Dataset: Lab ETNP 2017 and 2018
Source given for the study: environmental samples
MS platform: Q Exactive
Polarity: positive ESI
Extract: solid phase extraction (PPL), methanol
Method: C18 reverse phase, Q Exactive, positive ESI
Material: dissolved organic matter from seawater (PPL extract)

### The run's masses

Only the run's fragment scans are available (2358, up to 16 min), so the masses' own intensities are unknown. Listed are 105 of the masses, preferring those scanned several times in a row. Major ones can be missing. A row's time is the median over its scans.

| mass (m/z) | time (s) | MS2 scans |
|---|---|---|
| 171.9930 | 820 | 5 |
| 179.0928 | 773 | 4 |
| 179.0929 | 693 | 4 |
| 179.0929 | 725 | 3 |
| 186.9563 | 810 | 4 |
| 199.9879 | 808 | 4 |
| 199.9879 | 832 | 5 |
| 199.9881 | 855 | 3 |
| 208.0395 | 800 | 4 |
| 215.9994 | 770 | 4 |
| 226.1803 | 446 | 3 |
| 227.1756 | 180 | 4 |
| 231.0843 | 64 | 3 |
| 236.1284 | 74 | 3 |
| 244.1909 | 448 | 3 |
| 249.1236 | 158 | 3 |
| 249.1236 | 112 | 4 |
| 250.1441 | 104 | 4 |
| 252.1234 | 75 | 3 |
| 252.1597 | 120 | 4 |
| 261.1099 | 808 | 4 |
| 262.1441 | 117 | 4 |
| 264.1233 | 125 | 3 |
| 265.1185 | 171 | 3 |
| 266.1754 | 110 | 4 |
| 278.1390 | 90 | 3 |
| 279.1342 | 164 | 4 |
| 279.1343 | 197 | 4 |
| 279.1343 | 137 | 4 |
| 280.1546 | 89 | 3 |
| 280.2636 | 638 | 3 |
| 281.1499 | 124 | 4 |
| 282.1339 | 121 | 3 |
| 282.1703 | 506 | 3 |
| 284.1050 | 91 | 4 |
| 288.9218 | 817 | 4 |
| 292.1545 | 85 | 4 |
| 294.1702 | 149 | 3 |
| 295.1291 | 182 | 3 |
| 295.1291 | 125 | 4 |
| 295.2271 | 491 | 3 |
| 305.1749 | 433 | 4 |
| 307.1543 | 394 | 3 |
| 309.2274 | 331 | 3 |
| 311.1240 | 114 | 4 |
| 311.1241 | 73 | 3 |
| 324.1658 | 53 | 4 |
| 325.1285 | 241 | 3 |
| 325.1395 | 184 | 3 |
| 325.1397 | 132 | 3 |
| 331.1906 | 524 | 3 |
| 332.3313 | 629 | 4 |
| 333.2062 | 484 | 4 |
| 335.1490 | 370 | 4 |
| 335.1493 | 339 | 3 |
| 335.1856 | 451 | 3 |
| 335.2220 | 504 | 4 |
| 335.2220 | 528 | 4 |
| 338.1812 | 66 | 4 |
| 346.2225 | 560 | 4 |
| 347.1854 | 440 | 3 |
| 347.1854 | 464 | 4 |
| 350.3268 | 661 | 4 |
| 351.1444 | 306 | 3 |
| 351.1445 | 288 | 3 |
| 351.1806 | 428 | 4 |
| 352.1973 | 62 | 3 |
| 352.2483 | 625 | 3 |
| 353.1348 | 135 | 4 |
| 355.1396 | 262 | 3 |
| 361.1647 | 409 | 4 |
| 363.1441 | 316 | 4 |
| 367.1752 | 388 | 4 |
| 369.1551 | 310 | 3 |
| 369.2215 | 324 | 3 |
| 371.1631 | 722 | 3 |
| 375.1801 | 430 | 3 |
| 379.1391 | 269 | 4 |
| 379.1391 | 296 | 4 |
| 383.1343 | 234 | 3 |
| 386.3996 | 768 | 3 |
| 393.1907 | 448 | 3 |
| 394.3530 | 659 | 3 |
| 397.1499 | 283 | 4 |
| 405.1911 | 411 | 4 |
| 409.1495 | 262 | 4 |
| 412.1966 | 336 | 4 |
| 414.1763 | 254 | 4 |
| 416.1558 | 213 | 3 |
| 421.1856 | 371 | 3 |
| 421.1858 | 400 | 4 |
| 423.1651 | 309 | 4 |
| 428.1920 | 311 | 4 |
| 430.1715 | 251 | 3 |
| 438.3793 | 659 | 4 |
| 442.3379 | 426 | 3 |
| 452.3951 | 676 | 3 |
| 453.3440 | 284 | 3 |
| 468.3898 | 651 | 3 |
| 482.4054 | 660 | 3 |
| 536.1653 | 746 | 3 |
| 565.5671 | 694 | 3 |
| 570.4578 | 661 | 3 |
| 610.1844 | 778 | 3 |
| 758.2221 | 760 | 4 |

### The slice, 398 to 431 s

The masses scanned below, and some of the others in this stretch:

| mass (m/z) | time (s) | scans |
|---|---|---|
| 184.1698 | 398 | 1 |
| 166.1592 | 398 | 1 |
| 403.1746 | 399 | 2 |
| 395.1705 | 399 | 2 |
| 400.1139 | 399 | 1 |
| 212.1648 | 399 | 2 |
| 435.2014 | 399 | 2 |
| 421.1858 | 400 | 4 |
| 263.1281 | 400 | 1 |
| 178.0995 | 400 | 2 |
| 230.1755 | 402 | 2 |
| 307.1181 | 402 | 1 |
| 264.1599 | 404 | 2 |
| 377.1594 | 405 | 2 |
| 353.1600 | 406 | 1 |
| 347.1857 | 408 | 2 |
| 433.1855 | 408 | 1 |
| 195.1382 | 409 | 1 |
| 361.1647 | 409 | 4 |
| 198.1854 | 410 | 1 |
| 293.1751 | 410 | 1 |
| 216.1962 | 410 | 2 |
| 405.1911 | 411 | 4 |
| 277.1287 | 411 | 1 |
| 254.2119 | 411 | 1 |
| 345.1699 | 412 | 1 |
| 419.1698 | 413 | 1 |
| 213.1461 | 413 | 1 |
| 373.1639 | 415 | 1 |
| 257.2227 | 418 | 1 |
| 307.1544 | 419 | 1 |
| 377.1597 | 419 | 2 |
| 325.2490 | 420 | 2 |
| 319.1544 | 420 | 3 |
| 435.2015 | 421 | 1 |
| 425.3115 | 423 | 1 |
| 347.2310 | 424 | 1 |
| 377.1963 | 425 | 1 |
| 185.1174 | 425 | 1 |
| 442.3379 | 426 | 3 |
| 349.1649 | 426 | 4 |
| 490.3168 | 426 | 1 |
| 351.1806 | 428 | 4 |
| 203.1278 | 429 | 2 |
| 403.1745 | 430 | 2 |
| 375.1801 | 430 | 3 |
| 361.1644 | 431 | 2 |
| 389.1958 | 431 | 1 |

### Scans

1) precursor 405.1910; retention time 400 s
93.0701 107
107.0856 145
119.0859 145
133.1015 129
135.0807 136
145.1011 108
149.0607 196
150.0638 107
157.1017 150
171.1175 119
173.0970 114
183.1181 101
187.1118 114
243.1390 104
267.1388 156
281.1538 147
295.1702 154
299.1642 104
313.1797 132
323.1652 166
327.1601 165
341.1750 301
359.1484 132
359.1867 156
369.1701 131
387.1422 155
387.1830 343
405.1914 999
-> Likely formula C22H28O7 ([M+H]+, ion C22H29O7+). (p = 0.83).
Peak assignments: 405.1914 precursor | 369.1701 C22H25O5+ | 359.1867 C21H27O5+ | 359.1484 C20H23O6+ | 341.1750 C21H25O4+ | 327.1601 C20H23O4+ | 323.1652 C21H23O3+ | 313.1797 C20H25O3+ | 299.1642 C19H23O3+ | 295.1702 C20H23O2+ | 281.1538 C19H21O2+ | 267.1388 C18H19O2+ | 243.1390 C16H19O2+ | 187.1118 C13H15O+ | 173.0970 C12H13O+ | 171.1175 C13H15+ | 157.1017 C12H13+ | 149.0607 C9H9O2+ | 145.1011 C11H13+ | 135.0807 C9H11O+ | 133.1015 C10H13+ | 119.0859 C9H11+ | 107.0856 C8H11+ | 93.0701 C7H9+

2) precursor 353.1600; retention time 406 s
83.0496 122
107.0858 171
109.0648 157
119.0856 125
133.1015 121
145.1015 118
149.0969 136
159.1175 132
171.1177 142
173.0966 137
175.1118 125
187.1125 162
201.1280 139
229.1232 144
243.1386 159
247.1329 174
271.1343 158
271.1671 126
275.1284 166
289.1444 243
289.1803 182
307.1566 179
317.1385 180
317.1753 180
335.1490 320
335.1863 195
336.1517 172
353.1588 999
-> Likely formula C18H24O7 ([M+H]+, ion C18H25O7+). (p = 0.85).
Ranked candidates for C18H24O7 [M+H]+: CC1C(=O)OC2CC34C5CC(C(C)(C)C)C3C(O)OC4(C(=O)O5)C21O (0.06) | CC1C2OC3=C(C(=O)OC3(C)O)C(=O)C1(C)C1CCCCC1(O)C2O (0.04) | none of these (0.90)
Peak assignments: 353.1588 precursor | 335.1490 C18H23O6+ | 317.1385 C18H21O5+ | 289.1444 C17H21O4+ | 275.1284 C16H19O4+ | 247.1329 C15H19O3+ | 243.1386 C16H19O2+ | 229.1232 C15H17O2+ | 201.1280 C14H17O+ | 187.1125 C13H15O+ | 175.1118 C12H15O+ | 173.0966 C12H13O+ | 171.1177 C13H15+ | 159.1175 C12H15+ | 149.0969 C10H13O+ | 145.1015 C11H13+ | 133.1015 C10H13+ | 119.0856 C9H11+ | 109.0648 C7H9O+ | 107.0858 C8H11+ | 83.0496 C5H7O+

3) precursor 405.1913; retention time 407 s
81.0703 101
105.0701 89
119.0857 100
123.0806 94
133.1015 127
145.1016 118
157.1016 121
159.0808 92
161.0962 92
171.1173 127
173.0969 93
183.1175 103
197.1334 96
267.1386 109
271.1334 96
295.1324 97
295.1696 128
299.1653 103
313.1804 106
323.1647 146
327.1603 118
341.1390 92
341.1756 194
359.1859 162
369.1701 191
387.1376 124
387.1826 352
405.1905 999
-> Likely formula C22H28O7 ([M+H]+, ion C22H29O7+). (p = 0.82).
Peak assignments: 405.1905 precursor | 369.1701 C22H25O5+ | 359.1859 C21H27O5+ | 341.1756 C21H25O4+ | 341.1390 C20H21O5+ | 327.1603 C20H23O4+ | 323.1647 C21H23O3+ | 313.1804 C20H25O3+ | 299.1653 C19H23O3+ | 295.1696 C20H23O2+ | 295.1324 C19H19O3+ | 271.1334 C17H19O3+ | 267.1386 C18H19O2+ | 197.1334 C15H17+ | 183.1175 C14H15+ | 173.0969 C12H13O+ | 171.1173 C13H15+ | 161.0962 C11H13O+ | 159.0808 C11H11O+ | 157.1016 C12H13+ | 145.1016 C11H13+ | 133.1015 C10H13+ | 123.0806 C8H11O+ | 119.0857 C9H11+ | 105.0701 C8H9+ | 81.0703 C6H9+

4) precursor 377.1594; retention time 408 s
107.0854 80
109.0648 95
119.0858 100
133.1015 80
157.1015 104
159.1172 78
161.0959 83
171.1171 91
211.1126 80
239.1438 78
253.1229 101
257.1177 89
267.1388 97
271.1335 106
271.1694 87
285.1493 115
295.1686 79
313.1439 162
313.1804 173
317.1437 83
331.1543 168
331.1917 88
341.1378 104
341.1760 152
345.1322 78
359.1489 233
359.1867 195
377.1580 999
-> Likely formula C20H24O7 ([M+H]+, ion C20H25O7+). (p = 0.88).
Peak assignments: 377.1580 precursor | 359.1489 C20H23O6+ | 341.1378 C20H21O5+ | 331.1543 C19H23O5+ | 313.1439 C19H21O4+ | 285.1493 C18H21O3+ | 271.1694 C18H23O2+ | 271.1335 C17H19O3+ | 267.1388 C18H19O2+ | 257.1177 C16H17O3+ | 253.1229 C17H17O2+ | 239.1438 C17H19O+ | 211.1126 C15H15O+ | 171.1171 C13H15+ | 161.0959 C11H13O+ | 159.1172 C12H15+ | 157.1015 C12H13+ | 133.1015 C10H13+ | 119.0858 C9H11+ | 109.0648 C7H9O+ | 107.0854 C8H11+

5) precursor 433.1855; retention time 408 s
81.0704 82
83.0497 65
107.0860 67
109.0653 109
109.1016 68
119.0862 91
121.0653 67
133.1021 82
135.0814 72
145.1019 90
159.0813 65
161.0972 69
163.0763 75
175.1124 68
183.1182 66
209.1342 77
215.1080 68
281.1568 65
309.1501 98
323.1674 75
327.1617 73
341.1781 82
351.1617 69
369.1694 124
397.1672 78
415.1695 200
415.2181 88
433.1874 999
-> Ion formula probably C23H29O8+. (p = 0.84).
Peak assignments: 433.1874 precursor | 369.1694 C22H25O5+ | 175.1124 C12H15O+ | 163.0763 C10H11O2+ | 161.0972 C11H13O+ | 159.0813 C11H11O+ | 145.1019 C11H13+ | 135.0814 C9H11O+ | 133.1021 C10H13+ | 121.0653 C8H9O+ | 119.0862 C9H11+ | 109.1016 C8H13+ | 109.0653 C7H9O+ | 107.0860 C8H11+ | 83.0497 C5H7O+ | 81.0704 C6H9+

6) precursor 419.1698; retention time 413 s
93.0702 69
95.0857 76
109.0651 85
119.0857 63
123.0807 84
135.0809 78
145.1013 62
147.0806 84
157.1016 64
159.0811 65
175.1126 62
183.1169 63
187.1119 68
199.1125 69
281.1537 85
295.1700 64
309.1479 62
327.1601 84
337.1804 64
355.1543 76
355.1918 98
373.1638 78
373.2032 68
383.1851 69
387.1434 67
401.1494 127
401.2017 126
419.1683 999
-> Ion formula probably C22H27O8+. This scan alone may not settle the call. (p = 0.78).
Peak assignments: 419.1683 precursor | 387.1434 C21H23O7+ | 373.1638 C21H25O6+ | 355.1543 C21H23O5+ | 327.1601 C20H23O4+ | 309.1479 C20H21O3+ | 295.1700 C20H23O2+ | 281.1537 C19H21O2+ | 199.1125 C14H15O+ | 187.1119 C13H15O+ | 183.1169 C14H15+ | 175.1126 C12H15O+ | 159.0811 C11H11O+ | 157.1016 C12H13+ | 147.0806 C10H11O+ | 145.1013 C11H13+ | 135.0809 C9H11O+ | 123.0807 C8H11O+ | 119.0857 C9H11+ | 109.0651 C7H9O+ | 95.0857 C7H11+ | 93.0702 C7H9+

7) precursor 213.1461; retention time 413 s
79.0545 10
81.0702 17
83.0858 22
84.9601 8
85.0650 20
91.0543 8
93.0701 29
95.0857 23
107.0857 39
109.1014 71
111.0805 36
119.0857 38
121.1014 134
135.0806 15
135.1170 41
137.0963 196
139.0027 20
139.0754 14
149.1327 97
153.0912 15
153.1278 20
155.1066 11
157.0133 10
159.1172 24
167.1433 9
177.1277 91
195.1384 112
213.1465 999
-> Ion formula probably C10H22NaO3+. Another ion of the same compound would help confirm this.

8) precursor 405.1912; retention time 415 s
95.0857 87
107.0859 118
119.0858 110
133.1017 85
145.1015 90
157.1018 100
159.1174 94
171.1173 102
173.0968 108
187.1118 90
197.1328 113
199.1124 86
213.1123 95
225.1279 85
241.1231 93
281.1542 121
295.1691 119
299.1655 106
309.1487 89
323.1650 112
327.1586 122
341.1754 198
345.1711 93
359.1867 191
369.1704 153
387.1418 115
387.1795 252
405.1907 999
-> Likely formula C22H28O7 ([M+H]+, ion C22H29O7+). (p = 0.86).
Peak assignments: 405.1907 precursor | 387.1795 C22H27O6+ | 369.1704 C22H25O5+ | 359.1867 C21H27O5+ | 345.1711 C20H25O5+ | 341.1754 C21H25O4+ | 327.1586 C20H23O4+ | 323.1650 C21H23O3+ | 309.1487 C20H21O3+ | 299.1655 C19H23O3+ | 295.1691 C20H23O2+ | 281.1542 C19H21O2+ | 241.1231 C16H17O2+ | 225.1279 C16H17O+ | 213.1123 C11H17O4+ | 199.1124 C14H15O+ | 197.1328 C15H17+ | 187.1118 C13H15O+ | 173.0968 C12H13O+ | 171.1173 C13H15+ | 159.1174 C12H15+ | 157.1018 C12H13+ | 145.1015 C11H13+ | 133.1017 C10H13+ | 119.0858 C9H11+ | 107.0859 C8H11+ | 95.0857 C7H11+

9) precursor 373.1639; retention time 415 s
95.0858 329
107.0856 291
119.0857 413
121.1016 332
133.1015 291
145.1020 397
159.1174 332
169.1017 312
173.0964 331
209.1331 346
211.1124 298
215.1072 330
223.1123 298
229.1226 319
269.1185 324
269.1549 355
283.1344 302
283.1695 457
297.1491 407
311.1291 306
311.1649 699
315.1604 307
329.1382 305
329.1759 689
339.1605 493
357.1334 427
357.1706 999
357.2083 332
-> Ion formula probably C19H26NaO6+. Another ion of the same compound would help confirm this. (p = 0.63).
Peak assignments: 315.1604 C19H23O4+ | 297.1491 C19H21O3+ | 229.1226 C15H17O2+ | 223.1123 C16H15O+ | 215.1072 C14H15O2+ | 211.1124 C15H15O+ | 209.1331 C16H17+ | 173.0964 C12H13O+ | 169.1017 C13H13+ | 159.1174 C12H15+ | 145.1020 C11H13+ | 133.1015 C10H13+ | 121.1016 C9H13+ | 119.0857 C9H11+ | 107.0856 C8H11+ | 95.0858 C7H11+

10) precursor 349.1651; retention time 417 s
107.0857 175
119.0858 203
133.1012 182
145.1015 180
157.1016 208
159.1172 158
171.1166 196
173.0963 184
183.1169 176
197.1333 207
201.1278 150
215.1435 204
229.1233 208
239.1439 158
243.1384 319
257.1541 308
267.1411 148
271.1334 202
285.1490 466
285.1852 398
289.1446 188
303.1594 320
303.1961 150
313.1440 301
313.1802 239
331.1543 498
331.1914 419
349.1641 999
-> Likely formula C19H24O6 ([M+H]+, ion C19H25O6+). (p = 0.87).
Peak assignments: 349.1641 precursor | 331.1543 C19H23O5+ | 313.1440 C19H21O4+ | 303.1594 C18H23O4+ | 289.1446 C17H21O4+ | 285.1490 C18H21O3+ | 271.1334 C17H19O3+ | 257.1541 C17H21O2+ | 243.1384 C16H19O2+ | 239.1439 C17H19O+ | 229.1233 C15H17O2+ | 215.1435 C15H19O+ | 201.1278 C14H17O+ | 197.1333 C15H17+ | 183.1169 C14H15+ | 173.0963 C12H13O+ | 171.1166 C13H15+ | 159.1172 C12H15+ | 157.1016 C12H13+ | 145.1015 C11H13+ | 133.1012 C10H13+ | 119.0858 C9H11+ | 107.0857 C8H11+

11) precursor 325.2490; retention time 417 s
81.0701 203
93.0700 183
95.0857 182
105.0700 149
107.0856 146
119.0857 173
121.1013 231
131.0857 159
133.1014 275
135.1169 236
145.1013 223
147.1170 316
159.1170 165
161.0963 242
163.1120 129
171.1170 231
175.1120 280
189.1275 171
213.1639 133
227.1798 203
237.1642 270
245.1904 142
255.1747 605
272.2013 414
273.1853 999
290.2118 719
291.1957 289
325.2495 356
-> Ion formula probably C18H33N2O3+. This scan alone may not settle the call. (p = 0.71).
Peak assignments: 325.2495 precursor | 290.2118 C18H28NO2+ | 272.2013 C18H26NO+ | 245.1904 C17H25O+ | 227.1798 C17H23+ | 213.1639 C16H21+ | 175.1120 C12H15O+ | 171.1170 C13H15+ | 163.1120 C11H15O+ | 161.0963 C11H13O+ | 159.1170 C12H15+ | 147.1170 C11H15+ | 145.1013 C11H13+ | 135.1169 C10H15+ | 133.1014 C10H13+ | 131.0857 C10H11+ | 121.1013 C9H13+ | 119.0857 C9H11+ | 107.0856 C8H11+ | 105.0700 C8H9+ | 95.0857 C7H11+ | 93.0700 C7H9+ | 81.0701 C6H9+

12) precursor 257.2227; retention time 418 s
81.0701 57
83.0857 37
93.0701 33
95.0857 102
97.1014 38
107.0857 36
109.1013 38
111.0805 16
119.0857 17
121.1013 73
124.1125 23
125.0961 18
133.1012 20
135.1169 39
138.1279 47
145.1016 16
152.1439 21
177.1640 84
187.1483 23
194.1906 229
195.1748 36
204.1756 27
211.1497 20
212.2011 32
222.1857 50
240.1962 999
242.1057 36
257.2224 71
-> Likely formula C14H28N2O2 ([M+H]+, ion C14H29N2O2+). (p = 0.79). Class: Fatty Acyls.
Ranked candidates: tetradecanediamide, NC(=O)CCCCCCCCCCCCC(N)=O as [M+H]+ (0.44) | 13-cyanotridecanoic acid, N#CCCCCCCCCCCCCC(=O)O as [M+NH4]+ (0.07) | none of these (0.49)
Peak assignments: 257.2224 precursor | 240.1962 C14H26NO2+ | 222.1857 C14H24NO+ | 194.1906 C13H24N+ | 177.1640 C13H21+ | 138.1279 C9H16N+ | 121.1013 C9H13+ | 95.0857 C7H11+ | 81.0701 C6H9+

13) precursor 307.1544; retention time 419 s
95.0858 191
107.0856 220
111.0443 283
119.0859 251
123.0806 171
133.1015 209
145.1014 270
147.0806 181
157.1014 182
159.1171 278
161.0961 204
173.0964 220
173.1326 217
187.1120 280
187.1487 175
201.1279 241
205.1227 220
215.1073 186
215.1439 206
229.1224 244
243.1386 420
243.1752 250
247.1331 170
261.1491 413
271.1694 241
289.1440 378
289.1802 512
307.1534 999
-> Likely formula C17H22O5 ([M+H]+, ion C17H23O5+). (p = 0.78).
Peak assignments: 307.1534 precursor | 289.1440 C17H21O4+ | 261.1491 C16H21O3+ | 247.1331 C15H19O3+ | 243.1386 C16H19O2+ | 229.1224 C15H17O2+ | 215.1439 C15H19O+ | 215.1073 C14H15O2+ | 205.1227 C13H17O2+ | 201.1279 C14H17O+ | 187.1487 C14H19+ | 187.1120 C13H15O+ | 173.1326 C13H17+ | 173.0964 C12H13O+ | 161.0961 C11H13O+ | 159.1171 C12H15+ | 157.1014 C12H13+ | 147.0806 C10H11O+ | 145.1014 C11H13+ | 133.1015 C10H13+ | 123.0806 C8H11O+ | 119.0859 C9H11+ | 111.0443 C6H7O2+ | 107.0856 C8H11+ | 95.0858 C7H11+

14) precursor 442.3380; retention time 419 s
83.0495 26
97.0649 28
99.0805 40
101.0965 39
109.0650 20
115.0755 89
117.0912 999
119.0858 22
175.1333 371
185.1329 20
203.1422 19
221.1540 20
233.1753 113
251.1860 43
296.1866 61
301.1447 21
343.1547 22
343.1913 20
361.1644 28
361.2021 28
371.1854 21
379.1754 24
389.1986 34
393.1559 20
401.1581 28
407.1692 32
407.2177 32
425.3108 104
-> [M+NH4]+ of C21H44O8, probably PPG (7), CC(O)COC(C)COC(C)COC(C)COC(C)COC(C)COC(C)CO. (p = 0.73).
Ranked candidates for C21H44O8 [M+NH4]+: PPG (7), CC(O)COC(C)COC(C)COC(C)COC(C)COC(C)COC(C)CO (0.73) | CC(O)COCC(C)OCC(C)OCC(C)OCC(C)OCC(C)OCC(C)O (0.04) | none of these (0.23)
Peak assignments: 425.3108 C21H45O8+ | 251.1860 C12H27O5+ | 233.1753 C12H25O4+ | 175.1333 C9H19O3+ | 117.0912 C6H13O2+ | 115.0755 C6H11O2+ | 99.0805 C6H11O+

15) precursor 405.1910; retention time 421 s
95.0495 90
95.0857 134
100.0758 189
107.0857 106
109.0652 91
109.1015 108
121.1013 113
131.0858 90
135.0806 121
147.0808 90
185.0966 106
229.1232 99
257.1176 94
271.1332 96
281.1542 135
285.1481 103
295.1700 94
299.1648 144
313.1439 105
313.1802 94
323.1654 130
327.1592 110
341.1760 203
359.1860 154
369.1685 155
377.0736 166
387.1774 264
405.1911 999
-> Likely formula C22H28O7 ([M+H]+, ion C22H29O7+). (p = 0.84).
Ranked candidates for C22H28O7 [M+H]+: Scytalidic-acid, CCCCCC1CC2=C(CC(O)(CCCC)CC3=C1C(=O)OC3=O)C(=O)OC2=O (0.15) | CC1C(=O)OC2CC34C5OC(=O)C3(OC3OC(=O)C(C)C34C(C(C)(C)C)C5C)C21 (0.04) | none of these (0.81)
Peak assignments: 405.1911 precursor | 359.1860 C21H27O5+ | 341.1760 C21H25O4+ | 327.1592 C20H23O4+ | 323.1654 C21H23O3+ | 313.1802 C20H25O3+ | 313.1439 C19H21O4+ | 299.1648 C19H23O3+ | 295.1700 C20H23O2+ | 285.1481 C18H21O3+ | 281.1542 C19H21O2+ | 271.1332 C17H19O3+ | 257.1176 C16H17O3+ | 229.1232 C15H17O2+ | 185.0966 C13H13O+ | 147.0808 C10H11O+ | 135.0806 C9H11O+ | 131.0858 C10H11+ | 121.1013 C9H13+ | 109.1015 C8H13+ | 109.0652 C7H9O+ | 107.0857 C8H11+ | 95.0857 C7H11+ | 95.0495 C6H7O+

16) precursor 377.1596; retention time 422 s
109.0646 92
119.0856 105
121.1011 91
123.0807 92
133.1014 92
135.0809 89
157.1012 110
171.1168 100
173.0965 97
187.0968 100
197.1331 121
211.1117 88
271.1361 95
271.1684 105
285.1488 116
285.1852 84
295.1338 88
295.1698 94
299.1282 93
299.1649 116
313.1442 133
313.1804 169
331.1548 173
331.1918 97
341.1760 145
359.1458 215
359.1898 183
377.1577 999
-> Likely formula C20H24O7 ([M+H]+, ion C20H25O7+). (p = 0.86).
Peak assignments: 377.1577 precursor | 331.1548 C19H23O5+ | 313.1442 C19H21O4+ | 299.1649 C19H23O3+ | 299.1282 C18H19O4+ | 295.1338 C19H19O3+ | 285.1488 C18H21O3+ | 211.1117 C15H15O+ | 197.1331 C15H17+ | 187.0968 C9H15O4+ | 173.0965 C12H13O+ | 171.1168 C13H15+ | 157.1012 C12H13+ | 135.0809 C9H11O+ | 133.1014 C10H13+ | 123.0807 C8H11O+ | 121.1011 C9H13+ | 119.0856 C9H11+ | 109.0646 C7H9O+

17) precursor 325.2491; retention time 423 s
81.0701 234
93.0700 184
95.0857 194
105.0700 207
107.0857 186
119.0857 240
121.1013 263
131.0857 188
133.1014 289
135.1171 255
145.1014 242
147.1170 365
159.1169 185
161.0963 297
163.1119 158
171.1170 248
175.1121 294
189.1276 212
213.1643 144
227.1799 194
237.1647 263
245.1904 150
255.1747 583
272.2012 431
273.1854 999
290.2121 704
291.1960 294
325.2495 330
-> Ion formula probably C18H33N2O3+. This spectrum alone may not be enough to confirm it. (p = 0.58).
Peak assignments: 325.2495 precursor | 290.2121 C18H28NO2+ | 272.2012 C18H26NO+ | 245.1904 C17H25O+ | 227.1799 C17H23+ | 213.1643 C16H21+ | 175.1121 C12H15O+ | 171.1170 C13H15+ | 163.1119 C11H15O+ | 161.0963 C11H13O+ | 159.1169 C12H15+ | 147.1170 C11H15+ | 145.1014 C11H13+ | 135.1171 C10H15+ | 133.1014 C10H13+ | 131.0857 C10H11+ | 121.1013 C9H13+ | 119.0857 C9H11+ | 107.0857 C8H11+ | 105.0700 C8H9+ | 95.0857 C7H11+ | 93.0700 C7H9+ | 81.0701 C6H9+

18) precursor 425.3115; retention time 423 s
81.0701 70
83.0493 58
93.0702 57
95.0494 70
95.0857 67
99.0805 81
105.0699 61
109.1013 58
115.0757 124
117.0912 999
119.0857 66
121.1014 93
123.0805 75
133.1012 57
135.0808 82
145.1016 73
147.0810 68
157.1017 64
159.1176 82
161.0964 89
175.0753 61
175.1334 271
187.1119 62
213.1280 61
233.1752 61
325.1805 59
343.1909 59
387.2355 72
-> Comes out with scan 14, and together they fit one molecule, C21H44O8, as [M+NH4]+ there and [M+H]+ here. Likely PPG (7), CC(O)COC(C)COC(C)COC(C)COC(C)COC(C)COC(C)CO or a close isomer (C21H44O8, [M+H]+). (p = 0.79). Class: Organooxygen compounds.
Ranked candidates for C21H44O8 [M+H]+: PPG (7), CC(O)COC(C)COC(C)COC(C)COC(C)COC(C)COC(C)CO (0.29) | CC(O)COCC(C)OCC(C)OCC(C)OCC(C)OCC(C)OCC(C)O (0.05) | OCCCOCCCOCCCOCCCOCCCOCCCOCCCO (0.04) | none of these (0.62)
Peak assignments: 233.1752 C12H25O4+ | 213.1280 C15H17O+ | 187.1119 C13H15O+ | 175.1334 C9H19O3+ | 175.0753 C11H11O2+ | 161.0964 C11H13O+ | 159.1176 C12H15+ | 157.1017 C12H13+ | 147.0810 C10H11O+ | 145.1016 C11H13+ | 135.0808 C9H11O+ | 133.1012 C10H13+ | 123.0805 C8H11O+ | 121.1014 C9H13+ | 119.0857 C9H11+ | 117.0912 C6H13O2+ | 115.0757 C6H11O2+ | 109.1013 C8H13+ | 105.0699 C8H9+ | 99.0805 C6H11O+ | 95.0857 C7H11+ | 95.0494 C6H7O+ | 93.0702 C7H9+ | 83.0493 C5H7O+ | 81.0701 C6H9+

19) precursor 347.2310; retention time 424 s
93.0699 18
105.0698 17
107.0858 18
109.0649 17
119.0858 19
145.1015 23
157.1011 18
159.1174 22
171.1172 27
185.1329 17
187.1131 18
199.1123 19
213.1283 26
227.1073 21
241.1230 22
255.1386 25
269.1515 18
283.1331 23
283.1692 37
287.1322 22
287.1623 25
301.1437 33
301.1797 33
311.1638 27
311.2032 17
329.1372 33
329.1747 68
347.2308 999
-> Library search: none. No formula scored well. Small ions: 157.1011 C12H13+, 145.1015 C11H13+, 119.0858 C9H11+, 109.0649 C7H9O+, 107.0858 C8H11+, 105.0698 C8H9+, 93.0699 C7H9+.

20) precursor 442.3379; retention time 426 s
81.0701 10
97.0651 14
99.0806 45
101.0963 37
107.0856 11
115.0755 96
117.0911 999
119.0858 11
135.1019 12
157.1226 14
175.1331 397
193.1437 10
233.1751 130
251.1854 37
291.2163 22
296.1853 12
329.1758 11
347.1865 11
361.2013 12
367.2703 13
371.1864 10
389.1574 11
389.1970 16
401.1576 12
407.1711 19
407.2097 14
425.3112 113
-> [M+NH4]+ of C21H44O8, probably PPG (7), CC(O)COC(C)COC(C)COC(C)COC(C)COC(C)COC(C)CO. (p = 0.76).
Ranked candidates for C21H44O8 [M+NH4]+: PPG (7), CC(O)COC(C)COC(C)COC(C)COC(C)COC(C)COC(C)CO (0.76) | CC(O)COCC(C)OCC(C)OCC(C)OCC(C)OCC(C)OCC(C)O (0.04) | none of these (0.20)
Peak assignments: 425.3112 C21H45O8+ | 233.1751 C12H25O4+ | 175.1331 C9H19O3+ | 117.0911 C6H13O2+ | 115.0755 C6H11O2+ | 99.0806 C6H11O+

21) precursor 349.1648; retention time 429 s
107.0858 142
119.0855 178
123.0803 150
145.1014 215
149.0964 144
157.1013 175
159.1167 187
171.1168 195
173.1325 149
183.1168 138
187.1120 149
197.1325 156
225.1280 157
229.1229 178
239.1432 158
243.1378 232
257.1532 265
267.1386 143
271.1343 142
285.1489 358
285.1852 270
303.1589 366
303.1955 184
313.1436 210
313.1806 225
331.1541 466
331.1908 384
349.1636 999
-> Likely formula C19H24O6 ([M+H]+, ion C19H25O6+). (p = 0.88).
Peak assignments: 349.1636 precursor | 331.1541 C19H23O5+ | 313.1436 C19H21O4+ | 303.1589 C18H23O4+ | 285.1489 C18H21O3+ | 267.1386 C18H19O2+ | 257.1532 C17H21O2+ | 243.1378 C16H19O2+ | 239.1432 C17H19O+ | 229.1229 C15H17O2+ | 225.1280 C16H17O+ | 197.1325 C15H17+ | 187.1120 C13H15O+ | 183.1168 C14H15+ | 173.1325 C13H17+ | 171.1168 C13H15+ | 159.1167 C12H15+ | 157.1013 C12H13+ | 149.0964 C10H13O+ | 145.1014 C11H13+ | 123.0803 C8H11O+ | 119.0855 C9H11+ | 107.0858 C8H11+

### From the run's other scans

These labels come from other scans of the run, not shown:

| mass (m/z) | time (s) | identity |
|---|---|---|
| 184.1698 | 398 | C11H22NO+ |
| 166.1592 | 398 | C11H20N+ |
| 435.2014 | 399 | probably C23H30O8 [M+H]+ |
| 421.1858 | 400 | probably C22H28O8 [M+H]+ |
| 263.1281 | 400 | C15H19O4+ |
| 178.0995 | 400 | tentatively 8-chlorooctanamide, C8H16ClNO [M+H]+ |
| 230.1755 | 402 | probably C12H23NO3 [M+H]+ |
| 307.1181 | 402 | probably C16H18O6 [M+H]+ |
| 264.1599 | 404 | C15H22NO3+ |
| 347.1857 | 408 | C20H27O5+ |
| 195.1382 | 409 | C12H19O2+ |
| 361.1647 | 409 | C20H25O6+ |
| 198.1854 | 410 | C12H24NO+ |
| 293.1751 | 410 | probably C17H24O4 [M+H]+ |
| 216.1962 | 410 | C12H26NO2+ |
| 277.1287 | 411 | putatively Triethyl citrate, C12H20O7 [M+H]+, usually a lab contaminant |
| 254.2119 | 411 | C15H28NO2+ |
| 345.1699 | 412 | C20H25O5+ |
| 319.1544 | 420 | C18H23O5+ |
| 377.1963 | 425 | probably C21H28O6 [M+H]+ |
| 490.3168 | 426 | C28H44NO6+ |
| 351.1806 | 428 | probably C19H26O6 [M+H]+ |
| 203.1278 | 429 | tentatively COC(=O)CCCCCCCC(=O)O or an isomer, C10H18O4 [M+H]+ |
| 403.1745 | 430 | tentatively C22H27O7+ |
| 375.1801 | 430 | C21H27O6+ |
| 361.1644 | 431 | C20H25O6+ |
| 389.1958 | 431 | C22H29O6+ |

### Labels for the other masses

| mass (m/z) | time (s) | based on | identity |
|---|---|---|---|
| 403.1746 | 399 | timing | probably [M+H-H2O]+ of the molecule that gives 421.1858 (C22H28O8) |
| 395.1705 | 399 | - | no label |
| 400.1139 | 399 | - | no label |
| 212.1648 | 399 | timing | probably [M+H-H2O]+ of the molecule that gives 230.1755 (C12H23NO3) |
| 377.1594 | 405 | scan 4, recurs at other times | probably C20H24O7 [M+H]+ (perhaps background, or a peak's tail) |
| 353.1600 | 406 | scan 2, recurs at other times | probably C18H24O7 [M+H]+ (perhaps background, or a peak's tail) |
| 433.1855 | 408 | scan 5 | tentatively C23H29O8+ |
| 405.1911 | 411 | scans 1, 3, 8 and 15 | probably C22H28O7 [M+H]+ |
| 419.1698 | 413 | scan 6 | tentatively C22H27O8+ |
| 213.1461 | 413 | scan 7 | tentatively C10H22NaO3+ |
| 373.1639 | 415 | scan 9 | tentatively C19H26NaO6+ |
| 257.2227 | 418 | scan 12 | probably C14H28N2O2 [M+H]+ |
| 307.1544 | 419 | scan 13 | probably C17H22O5 [M+H]+ |
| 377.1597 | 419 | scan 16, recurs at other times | probably C20H24O7 [M+H]+ (perhaps background, or a peak's tail) |
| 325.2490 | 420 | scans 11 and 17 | tentatively C18H33N2O3+ |
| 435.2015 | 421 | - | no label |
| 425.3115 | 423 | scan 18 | likely PPG (7) or an isomer, C21H44O8 [M+H]+, usually a lab contaminant |
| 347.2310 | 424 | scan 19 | no label |
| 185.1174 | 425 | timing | probably [M+H-H2O]+ of the molecule that gives 203.1278 (tentatively COC(=O)CCCCCCCC(=O)O or an isomer) |
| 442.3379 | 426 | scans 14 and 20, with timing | probably [M+NH4]+ of the molecule that gives 425.3115 (likely PPG (7) or an isomer), usually a lab contaminant |
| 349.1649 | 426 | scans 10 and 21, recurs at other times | probably C19H24O6 [M+H]+ (perhaps background, or a peak's tail) |

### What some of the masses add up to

- At 400 s, 2 masses probably come from one molecule, C22H28O8: 421.1858 [M+H]+ and 403.1746 [M+H-H2O]+.
- At 402 s, 2 masses probably come from one molecule, C12H23NO3: 230.1755 [M+H]+ and 212.1648 [M+H-H2O]+.
- At 423 s, 2 masses probably come from one molecule, likely PPG (7) or an isomer (C21H44O8), usually a lab contaminant: 425.3115 [M+H]+ and 442.3379 [M+NH4]+.
- At 429 s, 2 masses probably come from one molecule, tentatively COC(=O)CCCCCCCC(=O)O or an isomer (C10H18O4): 203.1278 [M+H]+ and 185.1174 [M+H-H2O]+.